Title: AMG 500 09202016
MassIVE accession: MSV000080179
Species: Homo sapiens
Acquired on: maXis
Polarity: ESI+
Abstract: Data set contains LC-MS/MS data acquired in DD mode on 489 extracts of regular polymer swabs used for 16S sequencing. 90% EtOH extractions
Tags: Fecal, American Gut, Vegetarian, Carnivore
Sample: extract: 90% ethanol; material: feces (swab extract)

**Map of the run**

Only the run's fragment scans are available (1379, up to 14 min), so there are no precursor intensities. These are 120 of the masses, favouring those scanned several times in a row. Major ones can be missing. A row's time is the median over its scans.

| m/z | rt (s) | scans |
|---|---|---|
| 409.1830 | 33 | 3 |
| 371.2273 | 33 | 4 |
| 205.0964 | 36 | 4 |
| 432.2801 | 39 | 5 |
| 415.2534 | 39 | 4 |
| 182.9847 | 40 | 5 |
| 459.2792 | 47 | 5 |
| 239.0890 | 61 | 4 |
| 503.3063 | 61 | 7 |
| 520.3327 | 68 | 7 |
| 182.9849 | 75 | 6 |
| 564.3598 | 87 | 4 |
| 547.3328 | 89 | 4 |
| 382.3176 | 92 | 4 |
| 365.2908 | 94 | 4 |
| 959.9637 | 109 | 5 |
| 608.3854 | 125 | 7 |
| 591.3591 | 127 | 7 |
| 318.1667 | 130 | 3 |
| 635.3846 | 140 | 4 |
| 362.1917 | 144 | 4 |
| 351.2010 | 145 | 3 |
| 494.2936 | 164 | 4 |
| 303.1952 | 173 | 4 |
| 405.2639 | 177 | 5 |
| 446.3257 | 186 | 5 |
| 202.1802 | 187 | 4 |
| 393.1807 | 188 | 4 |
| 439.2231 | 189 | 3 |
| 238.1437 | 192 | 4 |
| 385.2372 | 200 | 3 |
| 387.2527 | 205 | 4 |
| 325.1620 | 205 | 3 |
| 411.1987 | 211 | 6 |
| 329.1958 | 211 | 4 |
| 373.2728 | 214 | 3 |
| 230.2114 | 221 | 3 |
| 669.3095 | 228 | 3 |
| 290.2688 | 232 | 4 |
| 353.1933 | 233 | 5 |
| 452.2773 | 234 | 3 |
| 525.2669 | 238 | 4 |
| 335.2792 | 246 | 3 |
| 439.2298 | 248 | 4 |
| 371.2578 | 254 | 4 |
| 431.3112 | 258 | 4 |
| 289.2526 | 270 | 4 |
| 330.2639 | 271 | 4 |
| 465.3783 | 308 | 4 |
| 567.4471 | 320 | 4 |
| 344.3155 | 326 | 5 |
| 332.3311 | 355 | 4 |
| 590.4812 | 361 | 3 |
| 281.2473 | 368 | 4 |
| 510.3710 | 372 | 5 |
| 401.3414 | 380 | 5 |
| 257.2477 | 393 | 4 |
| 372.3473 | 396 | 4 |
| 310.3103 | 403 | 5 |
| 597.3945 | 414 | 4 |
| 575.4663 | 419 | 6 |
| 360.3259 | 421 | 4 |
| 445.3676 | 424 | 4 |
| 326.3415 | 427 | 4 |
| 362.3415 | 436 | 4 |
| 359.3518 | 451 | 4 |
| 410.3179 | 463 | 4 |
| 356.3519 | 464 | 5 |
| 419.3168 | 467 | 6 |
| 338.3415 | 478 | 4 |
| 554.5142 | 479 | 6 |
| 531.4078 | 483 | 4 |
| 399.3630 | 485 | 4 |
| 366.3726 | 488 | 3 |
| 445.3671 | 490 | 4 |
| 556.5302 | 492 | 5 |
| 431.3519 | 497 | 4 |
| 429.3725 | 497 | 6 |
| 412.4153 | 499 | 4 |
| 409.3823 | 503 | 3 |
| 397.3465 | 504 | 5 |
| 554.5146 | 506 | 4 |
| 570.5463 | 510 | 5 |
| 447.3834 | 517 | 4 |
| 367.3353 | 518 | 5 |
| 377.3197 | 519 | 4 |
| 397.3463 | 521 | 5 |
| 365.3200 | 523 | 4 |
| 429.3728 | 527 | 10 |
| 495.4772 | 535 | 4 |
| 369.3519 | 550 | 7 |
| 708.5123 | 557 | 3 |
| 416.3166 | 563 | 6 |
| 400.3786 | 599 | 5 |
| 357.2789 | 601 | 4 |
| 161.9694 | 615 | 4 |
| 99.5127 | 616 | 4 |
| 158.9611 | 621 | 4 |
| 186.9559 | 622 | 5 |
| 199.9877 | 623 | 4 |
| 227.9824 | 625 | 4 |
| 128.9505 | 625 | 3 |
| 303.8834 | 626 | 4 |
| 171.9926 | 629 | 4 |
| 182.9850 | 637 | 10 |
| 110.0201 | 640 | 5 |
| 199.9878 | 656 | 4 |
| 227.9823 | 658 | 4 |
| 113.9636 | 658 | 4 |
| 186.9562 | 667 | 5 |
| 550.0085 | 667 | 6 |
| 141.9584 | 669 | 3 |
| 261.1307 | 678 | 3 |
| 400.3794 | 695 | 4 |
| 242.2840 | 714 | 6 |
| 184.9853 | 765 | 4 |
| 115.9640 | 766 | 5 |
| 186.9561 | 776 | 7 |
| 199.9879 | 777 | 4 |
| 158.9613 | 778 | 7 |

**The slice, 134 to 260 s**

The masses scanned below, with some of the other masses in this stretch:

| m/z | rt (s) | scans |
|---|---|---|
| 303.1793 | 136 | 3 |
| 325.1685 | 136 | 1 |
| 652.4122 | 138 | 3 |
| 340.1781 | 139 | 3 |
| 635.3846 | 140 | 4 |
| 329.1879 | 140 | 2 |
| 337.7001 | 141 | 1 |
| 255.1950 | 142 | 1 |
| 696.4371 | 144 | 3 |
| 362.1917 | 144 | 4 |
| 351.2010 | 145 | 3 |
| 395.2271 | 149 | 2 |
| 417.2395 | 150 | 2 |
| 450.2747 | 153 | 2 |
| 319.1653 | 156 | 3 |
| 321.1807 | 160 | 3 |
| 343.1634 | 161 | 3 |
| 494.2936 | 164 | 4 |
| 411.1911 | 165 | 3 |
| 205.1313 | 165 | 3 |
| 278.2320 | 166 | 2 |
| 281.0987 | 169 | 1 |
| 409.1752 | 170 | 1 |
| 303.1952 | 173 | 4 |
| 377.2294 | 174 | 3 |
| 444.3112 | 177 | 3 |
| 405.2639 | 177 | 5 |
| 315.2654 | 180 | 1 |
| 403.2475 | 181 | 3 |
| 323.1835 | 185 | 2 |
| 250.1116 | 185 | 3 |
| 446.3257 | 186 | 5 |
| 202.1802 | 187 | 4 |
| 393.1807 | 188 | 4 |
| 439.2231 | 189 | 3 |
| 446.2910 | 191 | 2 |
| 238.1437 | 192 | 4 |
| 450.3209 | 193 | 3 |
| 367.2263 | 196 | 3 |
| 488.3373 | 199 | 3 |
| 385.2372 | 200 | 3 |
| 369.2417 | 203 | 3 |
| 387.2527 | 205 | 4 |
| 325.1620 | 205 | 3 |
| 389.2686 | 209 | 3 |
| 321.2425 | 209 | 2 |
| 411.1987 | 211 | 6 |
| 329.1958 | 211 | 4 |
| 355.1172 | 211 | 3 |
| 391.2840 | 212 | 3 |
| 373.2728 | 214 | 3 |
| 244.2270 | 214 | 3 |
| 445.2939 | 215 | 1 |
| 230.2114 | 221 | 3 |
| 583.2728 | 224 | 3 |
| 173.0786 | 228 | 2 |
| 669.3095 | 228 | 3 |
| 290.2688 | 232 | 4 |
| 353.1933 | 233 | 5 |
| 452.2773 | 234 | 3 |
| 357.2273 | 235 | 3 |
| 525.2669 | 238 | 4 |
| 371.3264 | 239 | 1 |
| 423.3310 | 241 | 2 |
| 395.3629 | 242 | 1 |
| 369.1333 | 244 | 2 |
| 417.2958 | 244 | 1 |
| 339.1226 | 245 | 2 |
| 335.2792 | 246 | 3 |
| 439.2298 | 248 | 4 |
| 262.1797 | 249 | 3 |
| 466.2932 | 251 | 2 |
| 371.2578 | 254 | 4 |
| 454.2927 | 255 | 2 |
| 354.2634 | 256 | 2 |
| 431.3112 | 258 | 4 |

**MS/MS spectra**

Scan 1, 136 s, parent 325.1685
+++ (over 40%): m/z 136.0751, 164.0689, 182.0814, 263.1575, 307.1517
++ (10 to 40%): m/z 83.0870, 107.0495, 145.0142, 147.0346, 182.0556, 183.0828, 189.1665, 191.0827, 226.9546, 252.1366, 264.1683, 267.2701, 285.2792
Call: Low-mass fragments fit 107.0495 C7H7O+. No confident formula. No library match.

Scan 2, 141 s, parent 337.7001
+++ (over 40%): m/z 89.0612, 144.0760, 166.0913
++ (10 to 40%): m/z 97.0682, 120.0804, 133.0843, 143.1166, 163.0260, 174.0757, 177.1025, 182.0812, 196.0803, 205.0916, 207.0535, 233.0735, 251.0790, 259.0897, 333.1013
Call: Low-mass fragments fit 120.0804 C8H10N+. No confident formula. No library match.

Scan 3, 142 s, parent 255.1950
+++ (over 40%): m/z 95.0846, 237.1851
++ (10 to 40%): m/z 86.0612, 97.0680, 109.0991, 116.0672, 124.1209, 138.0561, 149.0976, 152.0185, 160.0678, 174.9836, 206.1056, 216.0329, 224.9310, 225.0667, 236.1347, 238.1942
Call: The ion is C15H27O3+. Much of the strong signal is not assigned to this ion.

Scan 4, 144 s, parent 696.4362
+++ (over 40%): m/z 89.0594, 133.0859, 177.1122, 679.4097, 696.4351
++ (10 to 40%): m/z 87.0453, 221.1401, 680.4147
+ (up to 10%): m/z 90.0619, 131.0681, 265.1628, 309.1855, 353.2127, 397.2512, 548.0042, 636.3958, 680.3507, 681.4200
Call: The ion is C30H66NO16+. Class: Organooxygen compounds.
Peak formulas, by exact mass:
  89.0594 = C4H9O2+
  133.0859 = C6H13O3+
  177.1122 = C8H17O4+
  221.1401 = C13H19NO2+•
  309.1855 = C21H25O2+
  679.4097 = C30H63O16+ (loss of NH3)
  696.4351 = C30H66NO16+ precursor

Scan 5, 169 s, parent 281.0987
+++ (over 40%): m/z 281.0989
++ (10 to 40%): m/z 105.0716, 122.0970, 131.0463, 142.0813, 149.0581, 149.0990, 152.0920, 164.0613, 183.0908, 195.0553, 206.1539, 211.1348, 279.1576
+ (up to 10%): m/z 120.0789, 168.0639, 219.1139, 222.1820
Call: Low-mass fragments fit 152.0920 C5H14NO4+. No confident formula. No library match.

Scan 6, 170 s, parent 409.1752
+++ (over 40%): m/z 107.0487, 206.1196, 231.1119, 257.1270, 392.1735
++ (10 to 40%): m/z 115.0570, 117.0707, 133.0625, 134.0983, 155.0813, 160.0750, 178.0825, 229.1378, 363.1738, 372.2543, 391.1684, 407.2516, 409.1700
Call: C23H25N2O5+; most likely C23H24N2O5 as [M+H]+. No structure assigned.

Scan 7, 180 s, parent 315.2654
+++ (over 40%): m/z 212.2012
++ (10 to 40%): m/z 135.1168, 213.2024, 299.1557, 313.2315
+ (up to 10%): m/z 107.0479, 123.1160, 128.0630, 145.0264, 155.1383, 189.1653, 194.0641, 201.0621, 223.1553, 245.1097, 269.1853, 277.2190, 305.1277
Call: Low-mass fragments fit 135.1168 C10H15+. No confident formula. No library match.

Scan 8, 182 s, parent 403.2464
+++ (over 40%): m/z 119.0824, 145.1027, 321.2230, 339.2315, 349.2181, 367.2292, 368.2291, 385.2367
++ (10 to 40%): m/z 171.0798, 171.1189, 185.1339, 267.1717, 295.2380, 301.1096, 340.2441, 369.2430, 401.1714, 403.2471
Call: The ion is C24H35O5+. A better scan would help confirm this.

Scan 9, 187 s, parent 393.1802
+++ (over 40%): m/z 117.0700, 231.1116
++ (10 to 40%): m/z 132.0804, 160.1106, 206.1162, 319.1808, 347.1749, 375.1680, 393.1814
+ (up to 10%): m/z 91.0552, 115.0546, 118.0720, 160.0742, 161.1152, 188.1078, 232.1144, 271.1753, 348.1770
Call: The ion is C23H25N2O4+. Class: Carboxylic acids and derivatives.
Peak formulas, by exact mass:
  91.0552 = C7H7+
  115.0546 = C9H7+
  117.0700 = C9H9+
  132.0804 = C9H10N+
  319.1808 = C21H23N2O+ (loss of C2H2O3)
  347.1749 = C22H23N2O2+ (loss of CH2O2)
  393.1814 = C23H25N2O4+ precursor

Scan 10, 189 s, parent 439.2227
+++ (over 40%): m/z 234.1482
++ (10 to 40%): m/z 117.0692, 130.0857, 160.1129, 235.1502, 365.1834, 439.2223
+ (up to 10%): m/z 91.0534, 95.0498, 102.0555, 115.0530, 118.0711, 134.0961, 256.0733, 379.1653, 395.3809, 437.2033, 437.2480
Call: Neutral formula C25H30N2O5 ([M+H]+); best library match quinapril, SMILES C(=O)(C(C)NC(CCc1ccccc1)C(=O)OCC)N1Cc2ccccc2CC1C(=O)O.
Peak formulas, by exact mass:
  91.0534 = C7H7+ benzyl/tropylium
  102.0555 = C4H8NO2+
  117.0692 = C9H9+
  130.0857 = C6H12NO2+
  134.0961 = C9H12N+
  160.1129 = C11H14N+
  234.1482 = C14H20NO2+
  439.2223 = C25H31N2O5+ precursor

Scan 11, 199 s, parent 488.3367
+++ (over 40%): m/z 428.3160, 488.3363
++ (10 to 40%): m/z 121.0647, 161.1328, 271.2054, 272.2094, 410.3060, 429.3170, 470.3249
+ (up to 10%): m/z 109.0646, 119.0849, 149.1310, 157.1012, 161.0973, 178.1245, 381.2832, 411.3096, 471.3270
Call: The ion is C29H46NO5+. Class: Steroids and steroid derivatives.
Peak formulas, by exact mass:
  109.0646 = C7H9O+
  119.0849 = C9H11+
  121.0647 = C8H9O+
  157.1012 = C12H13+
  161.1328 = C12H17+
  271.2054 = C19H27O+
  410.3060 = C27H40NO2+ (loss of C2H6O3)
  428.3160 = C27H42NO3+ (loss of C2H4O2)
  470.3249 = C29H44NO4+ (loss of H2O)
  488.3363 = C29H46NO5+ precursor

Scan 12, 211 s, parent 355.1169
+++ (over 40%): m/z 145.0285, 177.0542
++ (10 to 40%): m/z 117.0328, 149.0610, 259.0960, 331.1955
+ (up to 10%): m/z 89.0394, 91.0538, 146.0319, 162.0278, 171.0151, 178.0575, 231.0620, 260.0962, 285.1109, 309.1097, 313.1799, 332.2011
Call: Ion formula probably C20H19O6+. A better scan would help confirm this.
Peak formulas, by exact mass:
  89.0394 = C7H5+
  91.0538 = C7H7+
  117.0328 = C8H5O+
  145.0285 = C9H5O2+
  177.0542 = C10H9O3+
  259.0960 = C15H15O4+ (loss of C5H4O2)

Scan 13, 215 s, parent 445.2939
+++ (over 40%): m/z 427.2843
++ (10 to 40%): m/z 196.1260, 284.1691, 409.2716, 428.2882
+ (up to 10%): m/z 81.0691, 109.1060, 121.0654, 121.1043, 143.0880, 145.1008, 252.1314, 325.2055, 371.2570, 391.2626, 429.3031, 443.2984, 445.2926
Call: The ion is C27H41O5+.
Peak formulas, by exact mass:
  81.0691 = C6H9+
  121.0654 = C8H9O+
  145.1008 = C11H13+
  371.2570 = C24H35O3+ (loss of C3H6O2)
  391.2626 = C27H35O2+ (loss of 3 H2O)
  427.2843 = C27H39O4+ (loss of H2O)
  445.2926 = C27H41O5+ precursor

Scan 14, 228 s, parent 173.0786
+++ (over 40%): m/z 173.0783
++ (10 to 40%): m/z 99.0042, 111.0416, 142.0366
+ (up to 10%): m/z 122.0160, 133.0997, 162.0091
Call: Ion formula probably C6H14NaO4+. This ion alone may not settle the call.

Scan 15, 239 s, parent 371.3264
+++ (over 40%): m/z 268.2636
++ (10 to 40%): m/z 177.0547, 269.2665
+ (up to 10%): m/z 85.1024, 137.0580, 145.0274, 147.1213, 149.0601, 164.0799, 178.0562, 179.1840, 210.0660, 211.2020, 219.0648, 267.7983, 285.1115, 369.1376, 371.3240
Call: Candidate ion formulas, none certain: C21H43N2O3+ 0.43. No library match.

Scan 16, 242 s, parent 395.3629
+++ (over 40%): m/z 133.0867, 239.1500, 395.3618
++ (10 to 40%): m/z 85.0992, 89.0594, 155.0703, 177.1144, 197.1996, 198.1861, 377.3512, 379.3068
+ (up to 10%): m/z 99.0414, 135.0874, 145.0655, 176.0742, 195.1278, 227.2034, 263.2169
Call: Low-mass fragments fit 155.0703 C8H11O3+, 89.0594 C4H9O2+. No confident formula. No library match.

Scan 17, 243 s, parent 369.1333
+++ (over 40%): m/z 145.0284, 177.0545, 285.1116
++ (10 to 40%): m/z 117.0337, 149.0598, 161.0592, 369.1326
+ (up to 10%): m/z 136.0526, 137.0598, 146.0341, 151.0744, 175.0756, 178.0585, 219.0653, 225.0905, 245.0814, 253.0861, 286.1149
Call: [M+H]+ of curcumin (C21H20O6); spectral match. C(=Cc1ccc(O)c(OC)c1)C(=O)CC(=O)C=Cc1ccc(O)c(OC)c1 The isomer COc1cc(C=CC(=O)C=C(O)C=Cc2ccc(O)c(OC)c2)ccc1O fits about as well.
Peak formulas, by exact mass:
  117.0337 = C8H5O+
  137.0598 = C8H9O2+
  145.0284 = C9H5O2+
  149.0598 = C9H9O2+
  151.0744 = C9H11O2+
  161.0592 = C10H9O2+
  175.0756 = C11H11O2+
  177.0545 = C10H9O3+
  219.0653 = C12H11O4+
  225.0905 = C15H13O2+
  245.0814 = C14H13O4+
  253.0861 = C16H13O3+
  285.1116 = C17H17O4+ (loss of C4H4O2)
  369.1326 = C21H21O6+ precursor

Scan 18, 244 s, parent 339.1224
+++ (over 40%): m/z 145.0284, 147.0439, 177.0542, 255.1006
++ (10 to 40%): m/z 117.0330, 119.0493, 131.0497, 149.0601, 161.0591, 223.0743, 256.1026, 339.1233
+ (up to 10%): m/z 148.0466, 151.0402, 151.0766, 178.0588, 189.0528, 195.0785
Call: C20H18O5, seen as [M+H]+. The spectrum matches Demethoxycurcumin, COc1cc(C=CC(=O)CC(=O)C=Cc2ccc(O)cc2)ccc1O (MSI level 2). Class: Phenylpropanoids and polyketides > Diarylheptanoids.
Peak formulas, by exact mass:
  117.0330 = C8H5O+
  119.0493 = C8H7O+
  131.0497 = C9H7O+
  145.0284 = C9H5O2+
  147.0439 = C9H7O2+ coumaroyl acylium
  149.0601 = C9H9O2+
  161.0591 = C10H9O2+
  177.0542 = C10H9O3+ feruloyl acylium
  255.1006 = C16H15O3+ (loss of C4H4O2)
  339.1233 = C20H19O5+ precursor

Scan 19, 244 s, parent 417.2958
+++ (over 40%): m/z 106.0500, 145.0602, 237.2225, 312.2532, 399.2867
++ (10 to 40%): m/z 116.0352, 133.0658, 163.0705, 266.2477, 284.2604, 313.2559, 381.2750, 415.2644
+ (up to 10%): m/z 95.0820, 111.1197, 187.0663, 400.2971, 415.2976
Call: C21H41N2O6+; most likely C21H40N2O6 as [M+H]+. No structure assigned. Class: Carboxylic acids and derivatives.
Peak formulas, by exact mass:
  106.0500 = C3H8NO3+
  145.0602 = C5H9N2O3+
  163.0705 = C5H11N2O4+
  266.2477 = C17H32NO+
  312.2532 = C18H34NO3+
  381.2750 = C21H37N2O4+ (loss of 2 H2O)
  399.2867 = C21H39N2O5+ (loss of H2O)
Chance of each structure for C21H40N2O6 [M+H]+:
  15% CCCCCCCCCCCCCC(O)CC(=O)NCC(=O)NC(CO)C(=O)O (in silico)
  6% CC(C)CCCCCCCCCCC(O)CC(=O)NCC(=O)NC(CO)C(=O)O (in silico)
  79% something else

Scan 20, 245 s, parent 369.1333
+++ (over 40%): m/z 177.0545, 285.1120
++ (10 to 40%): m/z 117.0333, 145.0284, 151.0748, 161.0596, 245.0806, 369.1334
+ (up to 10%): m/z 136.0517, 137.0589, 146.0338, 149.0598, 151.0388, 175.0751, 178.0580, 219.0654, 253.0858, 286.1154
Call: Level 2: curcumin | C21H20O6 | [M+H]+ | COc1cc(C=CC(=O)CC(=O)C=Cc2ccc(O)c(OC)c2)ccc1O Could also be COc1cc(C=CC(=O)C=C(O)C=Cc2ccc(O)c(OC)c2)ccc1O. Compound class: Phenylpropanoids and polyketides > Diarylheptanoids.
Peak formulas, by exact mass:
  117.0333 = C8H5O+
  137.0589 = C8H9O2+
  145.0284 = C9H5O2+
  149.0598 = C9H9O2+
  151.0388 = C8H7O3+
  151.0748 = C9H11O2+
  161.0596 = C10H9O2+
  175.0751 = C11H11O2+
  177.0545 = C10H9O3+
  219.0654 = C12H11O4+
  245.0806 = C14H13O4+
  253.0858 = C16H13O3+
  285.1120 = C17H17O4+ (loss of C4H4O2)
  369.1334 = C21H21O6+ precursor

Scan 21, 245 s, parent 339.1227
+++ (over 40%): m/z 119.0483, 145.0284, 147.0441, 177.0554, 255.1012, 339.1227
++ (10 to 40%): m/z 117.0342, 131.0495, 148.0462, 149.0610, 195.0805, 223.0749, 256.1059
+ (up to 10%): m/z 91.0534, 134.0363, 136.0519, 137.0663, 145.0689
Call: Best structure, with high confidence: Demethoxycurcumin, COc1cc(C=CC(=O)CC(=O)C=Cc2ccc(O)cc2)ccc1O (C20H18O5, [M+H]+). Class: Diarylheptanoids.
Peak formulas, by exact mass:
  91.0534 = C7H7+ benzyl/tropylium
  117.0342 = C8H5O+
  119.0483 = C8H7O+
  131.0495 = C9H7O+
  145.0284 = C9H5O2+
  147.0441 = C9H7O2+ coumaroyl acylium
  177.0554 = C10H9O3+ feruloyl acylium
  195.0805 = C14H11O+
  223.0749 = C15H11O2+
  255.1012 = C16H15O3+ (loss of C4H4O2)
  339.1227 = C20H19O5+ precursor
Chance of each structure for C20H18O5 [M+H]+:
  93% Demethoxycurcumin, COc1cc(C=CC(=O)CC(=O)C=Cc2ccc(O)cc2)ccc1O
  7% something else

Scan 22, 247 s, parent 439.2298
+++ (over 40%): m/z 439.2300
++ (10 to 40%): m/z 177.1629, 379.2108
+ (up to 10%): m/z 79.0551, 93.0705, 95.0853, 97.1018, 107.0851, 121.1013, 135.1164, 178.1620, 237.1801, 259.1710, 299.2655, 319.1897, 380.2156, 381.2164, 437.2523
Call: C21H36NaO8+; most likely C21H36O8 as [M+Na]+. No structure assigned. Class: Carboxylic acids and derivatives.
Peak formulas, by exact mass:
  79.0551 = C6H7+
  93.0705 = C7H9+
  95.0853 = C7H11+
  97.1018 = C7H13+
  107.0851 = C8H11+
  121.1013 = C9H13+
  135.1164 = C10H15+
  177.1629 = C13H21+
  319.1897 = C19H27O4+
  379.2108 = C21H31O6+
  439.2300 = C21H36NaO8+ precursor

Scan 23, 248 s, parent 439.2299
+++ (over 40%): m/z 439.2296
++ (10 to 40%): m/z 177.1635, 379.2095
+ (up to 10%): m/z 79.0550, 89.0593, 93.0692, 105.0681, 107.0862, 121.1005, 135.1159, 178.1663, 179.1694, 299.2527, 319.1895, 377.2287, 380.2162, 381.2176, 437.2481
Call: C21H36NaO8+; most likely C21H36O8 as [M+Na]+. No structure assigned. Class: Carboxylic acids and derivatives.
Peak formulas, by exact mass:
  79.0550 = C6H7+
  89.0593 = C4H9O2+
  93.0692 = C7H9+
  107.0862 = C8H11+
  121.1005 = C9H13+
  135.1159 = C10H15+
  177.1635 = C13H21+
  319.1895 = C19H27O4+
  377.2287 = C20H34NaO5+ (loss of CH2O3)
  379.2095 = C19H32NaO6+ (loss of C2H4O2)
  439.2296 = C21H36NaO8+ precursor

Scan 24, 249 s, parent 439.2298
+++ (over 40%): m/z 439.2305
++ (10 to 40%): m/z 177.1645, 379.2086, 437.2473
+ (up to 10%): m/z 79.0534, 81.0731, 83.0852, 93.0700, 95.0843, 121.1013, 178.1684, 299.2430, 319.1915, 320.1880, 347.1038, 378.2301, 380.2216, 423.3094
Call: C21H36NaO8+; most likely C21H36O8 as [M+Na]+. No structure assigned. Class: Carboxylic acids and derivatives.
Peak formulas, by exact mass:
  79.0534 = C6H7+
  83.0852 = C6H11+
  93.0700 = C7H9+
  121.1013 = C9H13+
  177.1645 = C13H21+
  319.1915 = C19H27O4+
  379.2086 = C19H32NaO6+ (loss of C2H4O2)
  439.2305 = C21H36NaO8+ precursor

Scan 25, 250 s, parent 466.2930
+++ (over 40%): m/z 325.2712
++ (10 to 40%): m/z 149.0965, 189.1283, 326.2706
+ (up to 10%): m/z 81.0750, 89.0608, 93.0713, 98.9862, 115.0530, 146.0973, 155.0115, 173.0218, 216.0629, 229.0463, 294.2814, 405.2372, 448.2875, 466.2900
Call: The ion is C22H45NO7P+.

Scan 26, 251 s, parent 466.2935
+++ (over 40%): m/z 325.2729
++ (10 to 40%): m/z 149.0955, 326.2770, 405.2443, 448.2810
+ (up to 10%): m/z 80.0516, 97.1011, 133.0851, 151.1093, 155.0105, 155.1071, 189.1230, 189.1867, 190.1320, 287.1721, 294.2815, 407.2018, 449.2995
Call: Lipid: LPE 17:1 (C22H44NO7P, [M+H]+).
Peak formulas, by exact mass:
  97.1011 = C7H13+
  133.0851 = C6H13O3+
  149.0955 = C10H13O+
  155.0105 = C3H8O5P+
  155.1071 = C9H15O2+
  325.2729 = C20H37O3+
  448.2810 = C22H43NO6P+ (loss of H2O)

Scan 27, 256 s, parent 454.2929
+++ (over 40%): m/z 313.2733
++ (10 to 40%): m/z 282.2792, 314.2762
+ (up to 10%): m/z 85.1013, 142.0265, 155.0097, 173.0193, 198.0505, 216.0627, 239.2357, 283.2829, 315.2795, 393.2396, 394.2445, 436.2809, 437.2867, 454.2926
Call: LPE 16:0, C21H44NO7P, [M+H]+; lysophosphatidylethanolamine by its class-specific fragments.
Peak formulas, by exact mass:
  216.0627 = C5H15NO6P+
  282.2792 = C18H36NO+
  313.2733 = C19H37O3+
  393.2396 = C19H38O6P+ (loss of C2H7NO)
  436.2809 = C21H43NO6P+ (loss of H2O)
  454.2926 = C21H45NO7P+ precursor

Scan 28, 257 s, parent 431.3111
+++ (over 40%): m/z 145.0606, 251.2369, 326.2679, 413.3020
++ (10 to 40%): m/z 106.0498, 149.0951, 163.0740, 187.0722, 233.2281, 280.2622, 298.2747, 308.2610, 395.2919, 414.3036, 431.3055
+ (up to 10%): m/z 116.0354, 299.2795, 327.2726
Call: C22H43N2O6+; most likely C22H42N2O6 as [M+H]+. No structure assigned. Class: Carboxylic acids and derivatives.
Peak formulas, by exact mass:
  106.0498 = C3H8NO3+
  145.0606 = C5H9N2O3+
  149.0951 = C10H13O+
  187.0722 = C7H11N2O4+
  251.2369 = C17H31O+
  298.2747 = C18H36NO2+
  326.2679 = C19H36NO3+
  413.3020 = C22H41N2O5+ (loss of H2O)
Chance of each structure for C22H42N2O6 [M+H]+:
  46% N-3-hydroxy-13-methyl-hexadecanoyl glycyl-serine, CC(C)CCCCCCCCCCCC(O)CC(=O)NCC(=O)NC(CO)C(=O)O
  4% CCCCCCCCCCCCCCC(O)CC(=O)NCC(=O)NC(CO)C(=O)O (in silico)
  50% something else

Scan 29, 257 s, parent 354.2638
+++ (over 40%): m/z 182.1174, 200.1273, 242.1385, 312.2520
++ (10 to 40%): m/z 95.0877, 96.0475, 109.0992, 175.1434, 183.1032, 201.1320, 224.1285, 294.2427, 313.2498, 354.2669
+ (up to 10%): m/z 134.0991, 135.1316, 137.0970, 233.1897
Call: The ion is C20H36NO4+.
Peak formulas, by exact mass:
  137.0970 = C9H13O+
  182.1174 = C10H16NO2+
  183.1032 = C13H13N+•
  200.1273 = C10H18NO3+
  224.1285 = C12H18NO3+
  233.1897 = C16H25O+
  242.1385 = C12H20NO4+
  294.2427 = C18H32NO2+ (loss of C2H4O2)
  312.2520 = C18H34NO3+ (loss of C2H2O)
  354.2669 = C20H36NO4+ precursor

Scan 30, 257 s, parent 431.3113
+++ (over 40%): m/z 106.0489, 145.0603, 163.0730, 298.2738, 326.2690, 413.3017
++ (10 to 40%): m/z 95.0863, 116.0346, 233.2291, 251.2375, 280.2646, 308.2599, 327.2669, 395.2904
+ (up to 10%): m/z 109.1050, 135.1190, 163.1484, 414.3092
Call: C22H43N2O6+; most likely C22H42N2O6 as [M+H]+. No structure assigned. Class: Carboxylic acids and derivatives.
Peak formulas, by exact mass:
  95.0863 = C7H11+
  106.0489 = C3H8NO3+
  116.0346 = C4H6NO3+
  145.0603 = C5H9N2O3+
  163.1484 = C12H19+
  251.2375 = C17H31O+
  298.2738 = C18H36NO2+
  326.2690 = C19H36NO3+
  395.2904 = C22H39N2O4+ (loss of 2 H2O)
  413.3017 = C22H41N2O5+ (loss of H2O)
Chance of each structure for C22H42N2O6 [M+H]+:
  46% N-3-hydroxy-13-methyl-hexadecanoyl glycyl-serine, CC(C)CCCCCCCCCCCC(O)CC(=O)NCC(=O)NC(CO)C(=O)O
  4% CCCCCCCCCCCCCCC(O)CC(=O)NCC(=O)NC(CO)C(=O)O (in silico)
  50% something else

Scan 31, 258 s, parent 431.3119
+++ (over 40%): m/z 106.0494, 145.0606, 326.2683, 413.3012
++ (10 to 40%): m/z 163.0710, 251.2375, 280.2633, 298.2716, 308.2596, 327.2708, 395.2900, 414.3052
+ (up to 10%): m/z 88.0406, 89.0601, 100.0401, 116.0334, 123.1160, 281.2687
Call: C22H43N2O6+; most likely C22H42N2O6 as [M+H]+. No structure assigned. Class: Carboxylic acids and derivatives.
Peak formulas, by exact mass:
  100.0401 = C4H6NO2+
  106.0494 = C3H8NO3+
  116.0334 = C4H6NO3+
  123.1160 = C9H15+
  145.0606 = C5H9N2O3+
  163.0710 = C5H11N2O4+
  251.2375 = C17H31O+
  280.2633 = C18H34NO+
  326.2683 = C19H36NO3+
  395.2900 = C22H39N2O4+ (loss of 2 H2O)
  413.3012 = C22H41N2O5+ (loss of H2O)
Chance of each structure for C22H42N2O6 [M+H]+:
  46% N-3-hydroxy-13-methyl-hexadecanoyl glycyl-serine, CC(C)CCCCCCCCCCCC(O)CC(=O)NCC(=O)NC(CO)C(=O)O
  4% CCCCCCCCCCCCCCC(O)CC(=O)NCC(=O)NC(CO)C(=O)O (in silico)
  50% something else

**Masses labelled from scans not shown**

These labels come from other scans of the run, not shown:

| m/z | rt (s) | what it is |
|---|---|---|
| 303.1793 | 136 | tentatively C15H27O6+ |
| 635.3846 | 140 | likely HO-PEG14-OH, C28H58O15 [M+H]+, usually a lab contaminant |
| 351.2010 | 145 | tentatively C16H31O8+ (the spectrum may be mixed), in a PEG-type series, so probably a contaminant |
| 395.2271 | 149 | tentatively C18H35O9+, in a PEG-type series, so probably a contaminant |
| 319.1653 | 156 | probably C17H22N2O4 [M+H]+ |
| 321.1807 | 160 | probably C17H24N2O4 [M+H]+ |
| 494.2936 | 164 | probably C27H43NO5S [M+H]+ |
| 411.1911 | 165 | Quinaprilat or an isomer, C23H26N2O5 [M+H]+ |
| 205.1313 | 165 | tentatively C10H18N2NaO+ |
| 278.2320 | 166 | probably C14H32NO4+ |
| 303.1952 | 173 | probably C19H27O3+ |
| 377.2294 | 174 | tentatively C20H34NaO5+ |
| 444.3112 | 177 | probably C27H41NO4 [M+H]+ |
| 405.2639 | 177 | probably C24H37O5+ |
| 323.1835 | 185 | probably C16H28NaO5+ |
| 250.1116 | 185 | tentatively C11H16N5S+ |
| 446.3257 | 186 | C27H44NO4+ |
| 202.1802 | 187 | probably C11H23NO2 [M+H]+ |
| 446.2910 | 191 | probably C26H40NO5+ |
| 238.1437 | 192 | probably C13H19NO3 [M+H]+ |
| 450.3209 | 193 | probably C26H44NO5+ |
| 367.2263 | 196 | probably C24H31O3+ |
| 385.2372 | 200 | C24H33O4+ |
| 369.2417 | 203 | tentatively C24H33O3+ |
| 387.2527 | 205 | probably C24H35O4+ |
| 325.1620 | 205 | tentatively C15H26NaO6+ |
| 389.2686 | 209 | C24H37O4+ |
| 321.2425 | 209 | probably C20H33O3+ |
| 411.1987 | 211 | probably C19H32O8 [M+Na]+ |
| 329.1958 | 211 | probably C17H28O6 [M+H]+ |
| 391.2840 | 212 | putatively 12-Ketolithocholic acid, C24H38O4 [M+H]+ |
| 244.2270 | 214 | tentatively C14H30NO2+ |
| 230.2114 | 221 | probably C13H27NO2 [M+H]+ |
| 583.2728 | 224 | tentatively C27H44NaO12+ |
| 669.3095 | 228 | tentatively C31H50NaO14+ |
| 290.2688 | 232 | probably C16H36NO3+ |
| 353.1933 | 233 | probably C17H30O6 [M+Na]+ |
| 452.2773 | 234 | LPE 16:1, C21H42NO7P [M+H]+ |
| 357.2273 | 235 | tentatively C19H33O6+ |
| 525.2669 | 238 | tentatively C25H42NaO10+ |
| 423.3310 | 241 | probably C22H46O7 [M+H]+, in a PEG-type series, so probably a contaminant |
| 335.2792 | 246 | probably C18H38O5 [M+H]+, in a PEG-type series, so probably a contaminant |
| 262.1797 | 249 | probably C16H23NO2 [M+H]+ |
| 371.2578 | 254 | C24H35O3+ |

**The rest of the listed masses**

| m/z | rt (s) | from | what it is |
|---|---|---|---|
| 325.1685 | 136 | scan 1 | unknown |
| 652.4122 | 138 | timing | probably [M+NH4]+ of the molecule that gives 635.3846 (likely HO-PEG14-OH), usually a lab contaminant |
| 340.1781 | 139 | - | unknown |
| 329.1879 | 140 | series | likely an ethoxylated polymer, one of a series 44.026 Da apart in neutral mass |
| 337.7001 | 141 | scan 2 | unknown |
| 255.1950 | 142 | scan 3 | probably C15H27O3+ (the spectrum may be mixed) |
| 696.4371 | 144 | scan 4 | C30H66NO16+ |
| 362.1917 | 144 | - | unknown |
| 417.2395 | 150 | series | likely an ethoxylated polymer, one of a series 44.026 Da apart in neutral mass |
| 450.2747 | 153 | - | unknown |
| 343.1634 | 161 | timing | probably [M+Na]+ of the molecule that gives 321.1807 (C17H24N2O4) |
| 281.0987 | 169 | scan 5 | unknown |
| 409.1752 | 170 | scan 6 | probably C23H24N2O5 [M+H]+ |
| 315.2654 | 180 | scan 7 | unknown |
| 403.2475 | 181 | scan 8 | probably C24H35O5+ |
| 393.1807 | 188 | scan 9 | C23H25N2O4+ |
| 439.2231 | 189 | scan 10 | putatively quinapril, C25H30N2O5 [M+H]+ |
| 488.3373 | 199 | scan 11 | C29H46NO5+ |
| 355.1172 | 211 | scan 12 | tentatively C20H19O6+ |
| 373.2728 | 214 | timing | probably [M+H-H2O]+ of the molecule that gives 391.2840 (putatively 12-Ketolithocholic acid) |
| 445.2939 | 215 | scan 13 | C27H41O5+ |
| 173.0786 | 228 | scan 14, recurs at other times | tentatively C6H14NaO4+ (perhaps background, or a peak's tail) |
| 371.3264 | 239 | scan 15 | unknown |
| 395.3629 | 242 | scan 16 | unknown |
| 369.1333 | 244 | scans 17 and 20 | putatively curcumin or an isomer, C21H20O6 [M+H]+ |
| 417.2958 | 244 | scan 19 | probably C21H40N2O6 [M+H]+ |
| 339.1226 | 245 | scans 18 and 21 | putatively Demethoxycurcumin, C20H18O5 [M+H]+ |
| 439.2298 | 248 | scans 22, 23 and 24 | probably C21H36O8 [M+Na]+ |
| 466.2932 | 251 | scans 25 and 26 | LPE 17:1, C22H44NO7P [M+H]+ |
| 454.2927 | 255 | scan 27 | LPE 16:0, C21H44NO7P [M+H]+ |
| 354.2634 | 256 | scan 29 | C20H36NO4+ |
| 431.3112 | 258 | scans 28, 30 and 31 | probably C22H42N2O6 [M+H]+ |

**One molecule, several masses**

- At 140 s, 2 masses probably come from one molecule, likely HO-PEG14-OH (C28H58O15), usually a lab contaminant: 635.3846 [M+H]+ and 652.4122 [M+NH4]+.
- At 160 s, 2 masses probably come from one molecule, C17H24N2O4: 321.1807 [M+H]+ and 343.1634 [M+Na]+.
- At 212 s, 2 masses probably come from one molecule, putatively 12-Ketolithocholic acid (C24H38O4): 391.2840 [M+H]+ and 373.2728 [M+H-H2O]+.